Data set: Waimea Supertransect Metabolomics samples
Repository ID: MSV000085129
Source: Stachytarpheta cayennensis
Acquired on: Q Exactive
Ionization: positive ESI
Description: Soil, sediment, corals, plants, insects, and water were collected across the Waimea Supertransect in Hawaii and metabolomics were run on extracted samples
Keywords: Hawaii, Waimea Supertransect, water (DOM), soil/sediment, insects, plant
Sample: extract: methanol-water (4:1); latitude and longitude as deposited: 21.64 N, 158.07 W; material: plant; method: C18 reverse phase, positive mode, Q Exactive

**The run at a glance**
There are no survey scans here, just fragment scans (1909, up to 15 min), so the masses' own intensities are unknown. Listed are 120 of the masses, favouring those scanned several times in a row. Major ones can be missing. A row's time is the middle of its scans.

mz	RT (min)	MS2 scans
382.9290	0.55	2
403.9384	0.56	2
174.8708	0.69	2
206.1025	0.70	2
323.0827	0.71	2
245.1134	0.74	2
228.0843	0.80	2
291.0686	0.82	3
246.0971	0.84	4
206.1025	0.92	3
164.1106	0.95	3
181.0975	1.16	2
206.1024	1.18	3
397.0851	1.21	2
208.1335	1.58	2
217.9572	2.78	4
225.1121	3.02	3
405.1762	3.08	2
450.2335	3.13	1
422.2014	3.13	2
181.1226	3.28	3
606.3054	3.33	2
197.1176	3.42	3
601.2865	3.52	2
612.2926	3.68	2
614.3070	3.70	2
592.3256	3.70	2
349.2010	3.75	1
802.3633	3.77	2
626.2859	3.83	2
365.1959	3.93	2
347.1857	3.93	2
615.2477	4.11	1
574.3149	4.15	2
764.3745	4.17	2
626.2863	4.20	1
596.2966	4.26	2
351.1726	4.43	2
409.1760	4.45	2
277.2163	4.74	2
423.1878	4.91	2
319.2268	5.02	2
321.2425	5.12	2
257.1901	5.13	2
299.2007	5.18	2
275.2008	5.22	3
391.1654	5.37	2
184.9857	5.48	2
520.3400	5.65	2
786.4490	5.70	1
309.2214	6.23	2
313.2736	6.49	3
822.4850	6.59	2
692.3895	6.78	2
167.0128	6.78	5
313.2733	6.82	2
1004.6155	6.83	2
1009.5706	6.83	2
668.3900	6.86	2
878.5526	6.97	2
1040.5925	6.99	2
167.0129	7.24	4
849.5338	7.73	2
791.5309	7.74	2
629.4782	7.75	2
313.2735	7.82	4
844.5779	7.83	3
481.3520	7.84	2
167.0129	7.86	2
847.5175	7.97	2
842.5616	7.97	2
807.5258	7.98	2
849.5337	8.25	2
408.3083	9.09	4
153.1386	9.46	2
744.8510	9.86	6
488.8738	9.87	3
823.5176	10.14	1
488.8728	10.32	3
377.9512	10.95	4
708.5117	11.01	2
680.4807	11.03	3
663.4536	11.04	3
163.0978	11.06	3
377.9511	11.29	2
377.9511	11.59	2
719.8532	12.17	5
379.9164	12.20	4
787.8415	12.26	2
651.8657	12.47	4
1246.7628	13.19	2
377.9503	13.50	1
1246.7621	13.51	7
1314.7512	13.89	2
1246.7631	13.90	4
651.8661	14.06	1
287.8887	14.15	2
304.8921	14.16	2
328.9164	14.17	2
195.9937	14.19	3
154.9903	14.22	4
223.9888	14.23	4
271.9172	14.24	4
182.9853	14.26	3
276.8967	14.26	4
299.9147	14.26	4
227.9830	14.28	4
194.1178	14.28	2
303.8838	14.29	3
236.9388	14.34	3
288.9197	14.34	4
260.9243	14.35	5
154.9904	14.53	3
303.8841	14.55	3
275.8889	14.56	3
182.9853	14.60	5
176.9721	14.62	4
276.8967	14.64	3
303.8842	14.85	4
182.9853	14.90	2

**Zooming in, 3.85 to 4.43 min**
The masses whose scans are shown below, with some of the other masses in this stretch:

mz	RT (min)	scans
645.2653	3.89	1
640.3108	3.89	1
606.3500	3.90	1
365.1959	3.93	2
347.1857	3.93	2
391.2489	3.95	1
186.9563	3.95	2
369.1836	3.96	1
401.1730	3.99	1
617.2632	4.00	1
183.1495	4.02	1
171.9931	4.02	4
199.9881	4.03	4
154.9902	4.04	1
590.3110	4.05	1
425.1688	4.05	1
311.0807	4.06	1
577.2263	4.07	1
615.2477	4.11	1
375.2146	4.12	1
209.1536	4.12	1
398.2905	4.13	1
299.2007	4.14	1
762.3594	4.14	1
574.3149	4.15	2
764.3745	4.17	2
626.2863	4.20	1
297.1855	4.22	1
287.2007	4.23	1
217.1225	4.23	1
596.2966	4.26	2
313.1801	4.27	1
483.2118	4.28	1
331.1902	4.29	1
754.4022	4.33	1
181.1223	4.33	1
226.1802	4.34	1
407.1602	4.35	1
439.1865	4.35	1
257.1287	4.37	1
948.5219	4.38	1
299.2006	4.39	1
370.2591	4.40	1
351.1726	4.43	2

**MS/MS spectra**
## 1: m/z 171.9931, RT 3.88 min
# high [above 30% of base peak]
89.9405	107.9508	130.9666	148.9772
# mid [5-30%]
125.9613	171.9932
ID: Reads as inorganic or metal-containing ion.

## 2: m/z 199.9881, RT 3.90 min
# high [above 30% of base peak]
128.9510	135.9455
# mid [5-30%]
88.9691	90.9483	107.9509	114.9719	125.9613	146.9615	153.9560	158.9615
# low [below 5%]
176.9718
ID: Reads as inorganic or metal-containing ion.

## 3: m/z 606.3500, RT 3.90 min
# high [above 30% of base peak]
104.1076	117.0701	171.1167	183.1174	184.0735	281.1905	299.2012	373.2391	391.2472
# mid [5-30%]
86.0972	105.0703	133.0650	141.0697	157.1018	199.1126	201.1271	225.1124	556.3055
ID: Fragments with one fitting formula: 157.1018 C12H13+, 117.0701 C9H9+, 105.0703 C8H9+, 104.1076 C5H14NO+, 86.0972 C5H12N+.

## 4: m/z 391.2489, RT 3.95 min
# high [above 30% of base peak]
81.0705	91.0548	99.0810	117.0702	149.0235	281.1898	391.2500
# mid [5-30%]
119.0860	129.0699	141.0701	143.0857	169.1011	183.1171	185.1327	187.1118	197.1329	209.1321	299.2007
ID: Tentative composition C23H35O5+.
Annotated peaks:
  81.0705 = C6H9+
  91.0548 = C7H7+
  99.0810 = C6H11O+
  117.0702 = C9H9+
  119.0860 = C9H11+
  129.0699 = C10H9+
  141.0701 = C11H9+
  143.0857 = C11H11+
  149.0235 = C8H5O3+
  169.1011 = C13H13+
  183.1171 = C14H15+
  185.1327 = C14H17+
  187.1118 = C13H15O+
  197.1329 = C15H17+ loss of C8H18O5
  299.2007 = C20H27O2+ loss of C3H8O3
  391.2500 = C23H35O5+ precursor

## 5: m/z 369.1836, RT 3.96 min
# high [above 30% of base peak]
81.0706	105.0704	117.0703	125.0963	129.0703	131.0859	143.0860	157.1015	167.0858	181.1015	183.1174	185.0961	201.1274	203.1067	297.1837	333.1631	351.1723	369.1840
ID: Possibly a dimer of the ion at 185.0961. Mass differences fit 2 H2O to 333.1631. Fragments with one fitting formula: 157.1015 C12H13+, 143.0860 C11H11+, 131.0859 C10H11+, 129.0703 C10H9+, 125.0963 C8H13O+, 117.0703 C9H9+, 105.0704 C8H9+, 81.0706 C6H9+.

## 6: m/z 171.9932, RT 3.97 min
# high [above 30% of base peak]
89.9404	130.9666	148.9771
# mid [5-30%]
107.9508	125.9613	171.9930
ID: Reads as inorganic or metal-containing ion.

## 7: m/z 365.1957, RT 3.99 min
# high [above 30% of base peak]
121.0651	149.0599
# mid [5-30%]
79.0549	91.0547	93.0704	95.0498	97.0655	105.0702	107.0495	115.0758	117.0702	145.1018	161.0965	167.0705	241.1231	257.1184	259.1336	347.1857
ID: The ion is C20H29O6+.
Annotated peaks:
  79.0549 = C6H7+
  91.0547 = C7H7+
  93.0704 = C7H9+
  95.0498 = C6H7O+
  97.0655 = C6H9O+
  105.0702 = C8H9+
  107.0495 = C7H7O+
  115.0758 = C6H11O2+
  117.0702 = C9H9+
  121.0651 = C8H9O+
  145.1018 = C11H13+
  149.0599 = C9H9O2+
  161.0965 = C11H13O+
  167.0705 = C9H11O3+ loss of C11H18O3
  259.1336 = C16H19O3+ loss of C4H10O3
  347.1857 = C20H27O5+ loss of H2O

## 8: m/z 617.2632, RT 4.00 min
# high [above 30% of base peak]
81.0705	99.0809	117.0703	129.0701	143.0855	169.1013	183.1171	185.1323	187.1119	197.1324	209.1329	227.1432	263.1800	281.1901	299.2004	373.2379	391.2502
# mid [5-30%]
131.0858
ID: Fragments with one fitting formula: 169.1013 C13H13+, 131.0858 C10H11+, 129.0701 C10H9+, 117.0703 C9H9+, 99.0809 C6H11O+, 81.0705 C6H9+.

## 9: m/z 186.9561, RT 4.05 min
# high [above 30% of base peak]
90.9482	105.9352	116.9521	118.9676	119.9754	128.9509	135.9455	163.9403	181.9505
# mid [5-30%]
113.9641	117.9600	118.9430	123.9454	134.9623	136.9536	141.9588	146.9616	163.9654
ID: Reads as inorganic or metal-containing ion.

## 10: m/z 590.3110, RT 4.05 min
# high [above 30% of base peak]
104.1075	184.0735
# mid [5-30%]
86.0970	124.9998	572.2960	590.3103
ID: Tentative composition C28H49NO10P+.
Annotated peaks:
  86.0970 = C5H12N+
  104.1075 = C5H14NO+
  124.9998 = C2H6O4P+
  184.0735 = C5H15NO4P+
  590.3103 = C28H49NO10P+ precursor

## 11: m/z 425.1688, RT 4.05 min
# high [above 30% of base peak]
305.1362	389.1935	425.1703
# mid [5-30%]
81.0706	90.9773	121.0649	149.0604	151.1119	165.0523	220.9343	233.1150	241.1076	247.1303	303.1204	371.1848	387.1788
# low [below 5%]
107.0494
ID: Mass differences fit HCl to 389.1935. Fragments with one fitting formula: 151.1119 C10H15O+, 121.0649 C8H9O+, 81.0706 C6H9+.

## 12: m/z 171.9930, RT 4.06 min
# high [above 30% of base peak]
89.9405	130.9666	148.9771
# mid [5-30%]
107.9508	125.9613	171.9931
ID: Reads as inorganic or metal-containing ion.

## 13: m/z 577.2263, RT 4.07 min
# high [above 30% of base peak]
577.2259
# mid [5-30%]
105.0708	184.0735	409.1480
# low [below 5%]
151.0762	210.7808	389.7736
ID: Fragments with one fitting formula: 151.0762 C9H11O2+, 105.0708 C8H9+. Formula candidates: C27H38NaO12+, score 0.44.

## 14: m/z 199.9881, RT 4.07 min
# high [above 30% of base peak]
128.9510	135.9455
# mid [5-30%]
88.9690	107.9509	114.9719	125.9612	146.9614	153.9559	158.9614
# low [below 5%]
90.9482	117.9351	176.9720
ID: Reads as inorganic or metal-containing ion.

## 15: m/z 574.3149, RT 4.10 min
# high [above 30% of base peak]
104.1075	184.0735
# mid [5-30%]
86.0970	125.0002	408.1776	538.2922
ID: Ion C28H49NO9P+, likely [M+H]+ of C28H48NO9P; structure open.
Annotated peaks:
  86.0970 = C5H12N+
  104.1075 = C5H14NO+
  125.0002 = C2H6O4P+
  184.0735 = C5H15NO4P+

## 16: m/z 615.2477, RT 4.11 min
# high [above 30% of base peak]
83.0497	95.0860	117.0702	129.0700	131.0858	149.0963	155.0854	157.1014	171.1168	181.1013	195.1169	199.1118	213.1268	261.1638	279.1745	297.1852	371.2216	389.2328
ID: Tentative composition C29H43O12S+.
Annotated peaks:
  83.0497 = C5H7O+
  95.0860 = C7H11+
  117.0702 = C9H9+
  129.0700 = C10H9+
  131.0858 = C10H11+
  149.0963 = C10H13O+
  155.0854 = C12H11+
  157.1014 = C12H13+
  171.1168 = C13H15+
  181.1013 = C14H13+
  195.1169 = C15H15+
  199.1118 = C14H15O+
  279.1745 = C20H23O+
  297.1852 = C20H25O2+
  389.2328 = C23H33O5+

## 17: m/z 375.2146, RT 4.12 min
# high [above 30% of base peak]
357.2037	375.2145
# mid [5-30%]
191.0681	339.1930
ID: The ion is C20H32NaO5+.

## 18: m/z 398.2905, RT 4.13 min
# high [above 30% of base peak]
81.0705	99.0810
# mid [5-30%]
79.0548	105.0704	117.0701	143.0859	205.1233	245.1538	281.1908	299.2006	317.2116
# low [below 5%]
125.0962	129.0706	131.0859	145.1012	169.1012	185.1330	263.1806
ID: Ion C22H40NO5+, likely [M+NH4]+ of C22H36O5; structure open.
Annotated peaks:
  79.0548 = C6H7+
  81.0705 = C6H9+
  99.0810 = C6H11O+
  105.0704 = C8H9+
  117.0701 = C9H9+
  125.0962 = C8H13O+
  129.0706 = C10H9+
  131.0859 = C10H11+
  143.0859 = C11H11+
  145.1012 = C11H13+
  169.1012 = C13H13+
  185.1330 = C14H17+
  205.1233 = C13H17O2+
  281.1908 = C20H25O+
  317.2116 = C20H29O3+

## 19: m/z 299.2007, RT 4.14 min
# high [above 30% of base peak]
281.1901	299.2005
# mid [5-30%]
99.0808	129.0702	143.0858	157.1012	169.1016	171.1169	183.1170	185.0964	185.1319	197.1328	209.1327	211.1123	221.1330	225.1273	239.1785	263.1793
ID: The ion is C20H27O2+.
Annotated peaks:
  99.0808 = C6H11O+
  129.0702 = C10H9+ loss of C10H18O2
  143.0858 = C11H11+ loss of C9H16O2
  157.1012 = C12H13+ loss of C8H14O2
  169.1016 = C13H13+ loss of C7H14O2
  171.1169 = C13H15+ loss of C7H12O2
  183.1170 = C14H15+ loss of C6H12O2
  185.0964 = C13H13O+ loss of C7H14O
  197.1328 = C15H17+ loss of C5H10O2
  209.1327 = C16H17+ loss of C4H10O2
  211.1123 = C15H15O+ loss of C5H12O
  221.1330 = C17H17+
  225.1273 = C16H17O+ loss of C4H10O
  299.2005 = C20H27O2+ precursor

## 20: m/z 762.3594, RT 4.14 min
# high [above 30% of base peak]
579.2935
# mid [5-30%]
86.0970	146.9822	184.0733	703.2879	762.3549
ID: Mass differences fit C3H9N to 703.2879. Fragments with one fitting formula: 86.0970 C5H12N+.

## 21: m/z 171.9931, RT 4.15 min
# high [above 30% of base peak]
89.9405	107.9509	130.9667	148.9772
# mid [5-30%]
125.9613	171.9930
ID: Reads as inorganic or metal-containing ion.

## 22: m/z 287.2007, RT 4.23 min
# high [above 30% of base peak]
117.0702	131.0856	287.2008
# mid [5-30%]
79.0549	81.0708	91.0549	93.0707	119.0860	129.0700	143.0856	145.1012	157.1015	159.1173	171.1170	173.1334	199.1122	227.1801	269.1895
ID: The ion is C19H27O2+.
Annotated peaks:
  79.0549 = C6H7+
  81.0708 = C6H9+
  91.0549 = C7H7+ loss of C12H20O2
  93.0707 = C7H9+ loss of C12H18O2
  117.0702 = C9H9+ loss of C10H18O2
  119.0860 = C9H11+ loss of C10H16O2
  129.0700 = C10H9+ loss of C9H18O2
  131.0856 = C10H11+ loss of C9H16O2
  143.0856 = C11H11+ loss of C8H16O2
  145.1012 = C11H13+ loss of C8H14O2
  157.1015 = C12H13+ loss of C7H14O2
  159.1173 = C12H15+ loss of C7H12O2
  171.1170 = C13H15+ loss of C6H12O2
  173.1334 = C13H17+ loss of C6H10O2
  199.1122 = C14H15O+ loss of C5H12O
  227.1801 = C17H23+ loss of C2H4O2
  287.2008 = C19H27O2+ precursor

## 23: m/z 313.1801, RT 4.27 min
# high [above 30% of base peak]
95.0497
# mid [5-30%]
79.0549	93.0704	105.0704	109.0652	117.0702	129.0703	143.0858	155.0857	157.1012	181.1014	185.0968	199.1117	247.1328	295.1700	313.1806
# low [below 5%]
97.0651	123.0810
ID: The ion is C20H25O3+.
Annotated peaks:
  79.0549 = C6H7+
  93.0704 = C7H9+
  95.0497 = C6H7O+
  97.0651 = C6H9O+
  105.0704 = C8H9+
  109.0652 = C7H9O+
  117.0702 = C9H9+ loss of C11H16O3
  123.0810 = C8H11O+ loss of C12H14O2
  129.0703 = C10H9+ loss of C10H16O3
  143.0858 = C11H11+ loss of C9H14O3
  155.0857 = C12H11+ loss of C8H14O3
  157.1012 = C12H13+ loss of C8H12O3
  181.1014 = C14H13+ loss of C6H12O3
  185.0968 = C13H13O+ loss of C7H12O2
  199.1117 = C14H15O+ loss of C6H10O2
  295.1700 = C20H23O2+ loss of H2O
  313.1806 = C20H25O3+ precursor

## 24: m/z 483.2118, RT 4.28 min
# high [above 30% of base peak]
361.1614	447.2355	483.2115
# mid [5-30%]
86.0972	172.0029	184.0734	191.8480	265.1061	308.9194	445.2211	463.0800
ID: Mass differences fit HCl to 447.2355. Fragments with one fitting formula: 86.0972 C5H12N+.

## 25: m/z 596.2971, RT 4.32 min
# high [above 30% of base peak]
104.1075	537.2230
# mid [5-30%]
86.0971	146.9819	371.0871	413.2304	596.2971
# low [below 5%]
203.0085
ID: Ion C28H48NNaO9P+, likely [M+Na]+ of C28H48NO9P; structure open. Class: Glycerophospholipids.
Annotated peaks:
  86.0971 = C5H12N+
  104.1075 = C5H14NO+
  146.9819 = C2H5NaO4P+
  203.0085 = C5H9NaO5P+
  371.0871 = C14H21NaO8P+
  537.2230 = C25H39NaO9P+ loss of C3H9N
  596.2971 = C28H48NNaO9P+ precursor

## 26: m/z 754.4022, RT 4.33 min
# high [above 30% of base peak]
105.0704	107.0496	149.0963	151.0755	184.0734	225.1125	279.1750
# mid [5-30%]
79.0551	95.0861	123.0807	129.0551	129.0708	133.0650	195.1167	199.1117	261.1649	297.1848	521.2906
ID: Fragments with one fitting formula: 149.0963 C10H13O+, 133.0650 C9H9O+, 129.0708 C10H9+, 129.0551 C6H9O3+, 123.0807 C8H11O+, 107.0496 C7H7O+, 105.0704 C8H9+, 95.0861 C7H11+, 79.0551 C6H7+.

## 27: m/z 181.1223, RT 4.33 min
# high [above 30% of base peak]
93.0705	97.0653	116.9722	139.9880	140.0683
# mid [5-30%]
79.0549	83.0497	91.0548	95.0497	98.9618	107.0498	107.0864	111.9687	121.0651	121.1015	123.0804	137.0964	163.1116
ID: The ion is C11H17O2+.
Annotated peaks:
  79.0549 = C6H7+ loss of C5H10O2
  83.0497 = C5H7O+ loss of C6H10O
  91.0548 = C7H7+ loss of C4H10O2
  93.0705 = C7H9+ loss of C4H8O2
  95.0497 = C6H7O+ loss of C5H10O
  97.0653 = C6H9O+ loss of C5H8O
  107.0498 = C7H7O+ loss of C4H10O
  107.0864 = C8H11+ loss of C3H6O2
  121.0651 = C8H9O+ loss of C3H8O
  121.1015 = C9H13+ loss of C2H4O2
  123.0804 = C8H11O+ loss of C3H6O
  137.0964 = C9H13O+ loss of C2H4O
  163.1116 = C11H15O+ loss of H2O

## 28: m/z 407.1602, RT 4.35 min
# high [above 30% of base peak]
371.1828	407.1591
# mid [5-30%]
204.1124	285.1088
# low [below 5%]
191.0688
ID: Ion C20H29ClNaO5+, likely [M+Na]+ of C20H29ClO5; structure open.

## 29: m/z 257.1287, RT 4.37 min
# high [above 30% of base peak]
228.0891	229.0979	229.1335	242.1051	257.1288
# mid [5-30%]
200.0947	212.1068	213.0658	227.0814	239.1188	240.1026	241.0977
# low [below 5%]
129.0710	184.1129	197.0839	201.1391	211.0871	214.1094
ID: The ion is C15H17N2O2+.
Annotated peaks:
  129.0710 = C10H9+ loss of C5H8N2O2
  184.1129 = C13H14N+ loss of C2H3NO2
  200.0947 = C12H12N2O+•
  201.1391 = C13H17N2+ loss of C2O2
  211.0871 = C13H11N2O+ loss of C2H6O
  213.0658 = C12H9N2O2+ loss of C3H8
  229.0979 = C13H13N2O2+ loss of C2H4
  229.1335 = C14H17N2O+ loss of CO
  239.1188 = C15H15N2O+ loss of H2O
  240.1026 = C15H14NO2+ loss of NH3
  241.0977 = C14H13N2O2+ loss of CH4
  242.1051 = C14H14N2O2+•
  257.1288 = C15H17N2O2+ precursor

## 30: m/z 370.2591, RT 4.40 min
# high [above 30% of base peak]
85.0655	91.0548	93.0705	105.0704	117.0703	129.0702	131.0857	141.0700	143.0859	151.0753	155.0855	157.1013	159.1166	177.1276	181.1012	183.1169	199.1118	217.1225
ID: Ion C20H36NO5+, likely [M+NH4]+ of C20H32O5; structure open.
Annotated peaks:
  85.0655 = C5H9O+
  91.0548 = C7H7+
  93.0705 = C7H9+
  105.0704 = C8H9+
  117.0703 = C9H9+
  129.0702 = C10H9+
  131.0857 = C10H11+
  141.0700 = C11H9+
  143.0859 = C11H11+
  151.0753 = C9H11O2+
  155.0855 = C12H11+
  157.1013 = C12H13+
  159.1166 = C12H15+
  177.1276 = C12H17O+ loss of C8H19NO4
  181.1012 = C14H13+
  183.1169 = C14H15+
  199.1118 = C14H15O+

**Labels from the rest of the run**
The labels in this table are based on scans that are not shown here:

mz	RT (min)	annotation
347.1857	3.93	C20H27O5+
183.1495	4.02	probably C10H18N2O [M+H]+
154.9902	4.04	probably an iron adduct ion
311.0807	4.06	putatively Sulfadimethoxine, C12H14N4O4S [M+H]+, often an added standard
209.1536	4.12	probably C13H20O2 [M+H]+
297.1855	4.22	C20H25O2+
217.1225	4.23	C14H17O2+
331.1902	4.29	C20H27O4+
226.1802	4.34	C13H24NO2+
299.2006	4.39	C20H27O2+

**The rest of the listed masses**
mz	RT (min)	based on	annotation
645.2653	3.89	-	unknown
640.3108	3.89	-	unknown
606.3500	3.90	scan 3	unknown
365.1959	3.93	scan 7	C20H29O6+
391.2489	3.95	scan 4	tentatively C23H35O5+
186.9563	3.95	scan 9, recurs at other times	probably an inorganic or metal-containing ion (perhaps background, or a peak's tail)
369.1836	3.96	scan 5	unknown
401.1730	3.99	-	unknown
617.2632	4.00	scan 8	unknown
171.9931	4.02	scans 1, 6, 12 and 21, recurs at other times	probably an inorganic or metal-containing ion (perhaps background, or a peak's tail)
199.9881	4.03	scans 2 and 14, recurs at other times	probably an inorganic or metal-containing ion (perhaps background, or a peak's tail)
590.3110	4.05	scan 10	tentatively C28H49NO10P+
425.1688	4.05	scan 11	unknown
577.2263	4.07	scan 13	unknown
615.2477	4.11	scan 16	tentatively C29H43O12S+
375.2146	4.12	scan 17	probably C20H32NaO5+
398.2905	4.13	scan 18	probably C22H36O5 [M+NH4]+
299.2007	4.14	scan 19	C20H27O2+
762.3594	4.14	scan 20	unknown
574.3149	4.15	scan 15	probably C28H48NO9P [M+H]+
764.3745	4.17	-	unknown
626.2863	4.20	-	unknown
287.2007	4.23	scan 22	C19H27O2+
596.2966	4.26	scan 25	probably C28H48NO9P [M+Na]+
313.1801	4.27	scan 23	C20H25O3+
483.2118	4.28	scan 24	unknown
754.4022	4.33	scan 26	unknown
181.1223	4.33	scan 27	C11H17O2+
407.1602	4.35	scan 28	probably C20H29ClO5 [M+Na]+
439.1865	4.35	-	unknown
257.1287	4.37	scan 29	C15H17N2O2+
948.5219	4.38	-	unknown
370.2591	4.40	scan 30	probably C20H32O5 [M+NH4]+
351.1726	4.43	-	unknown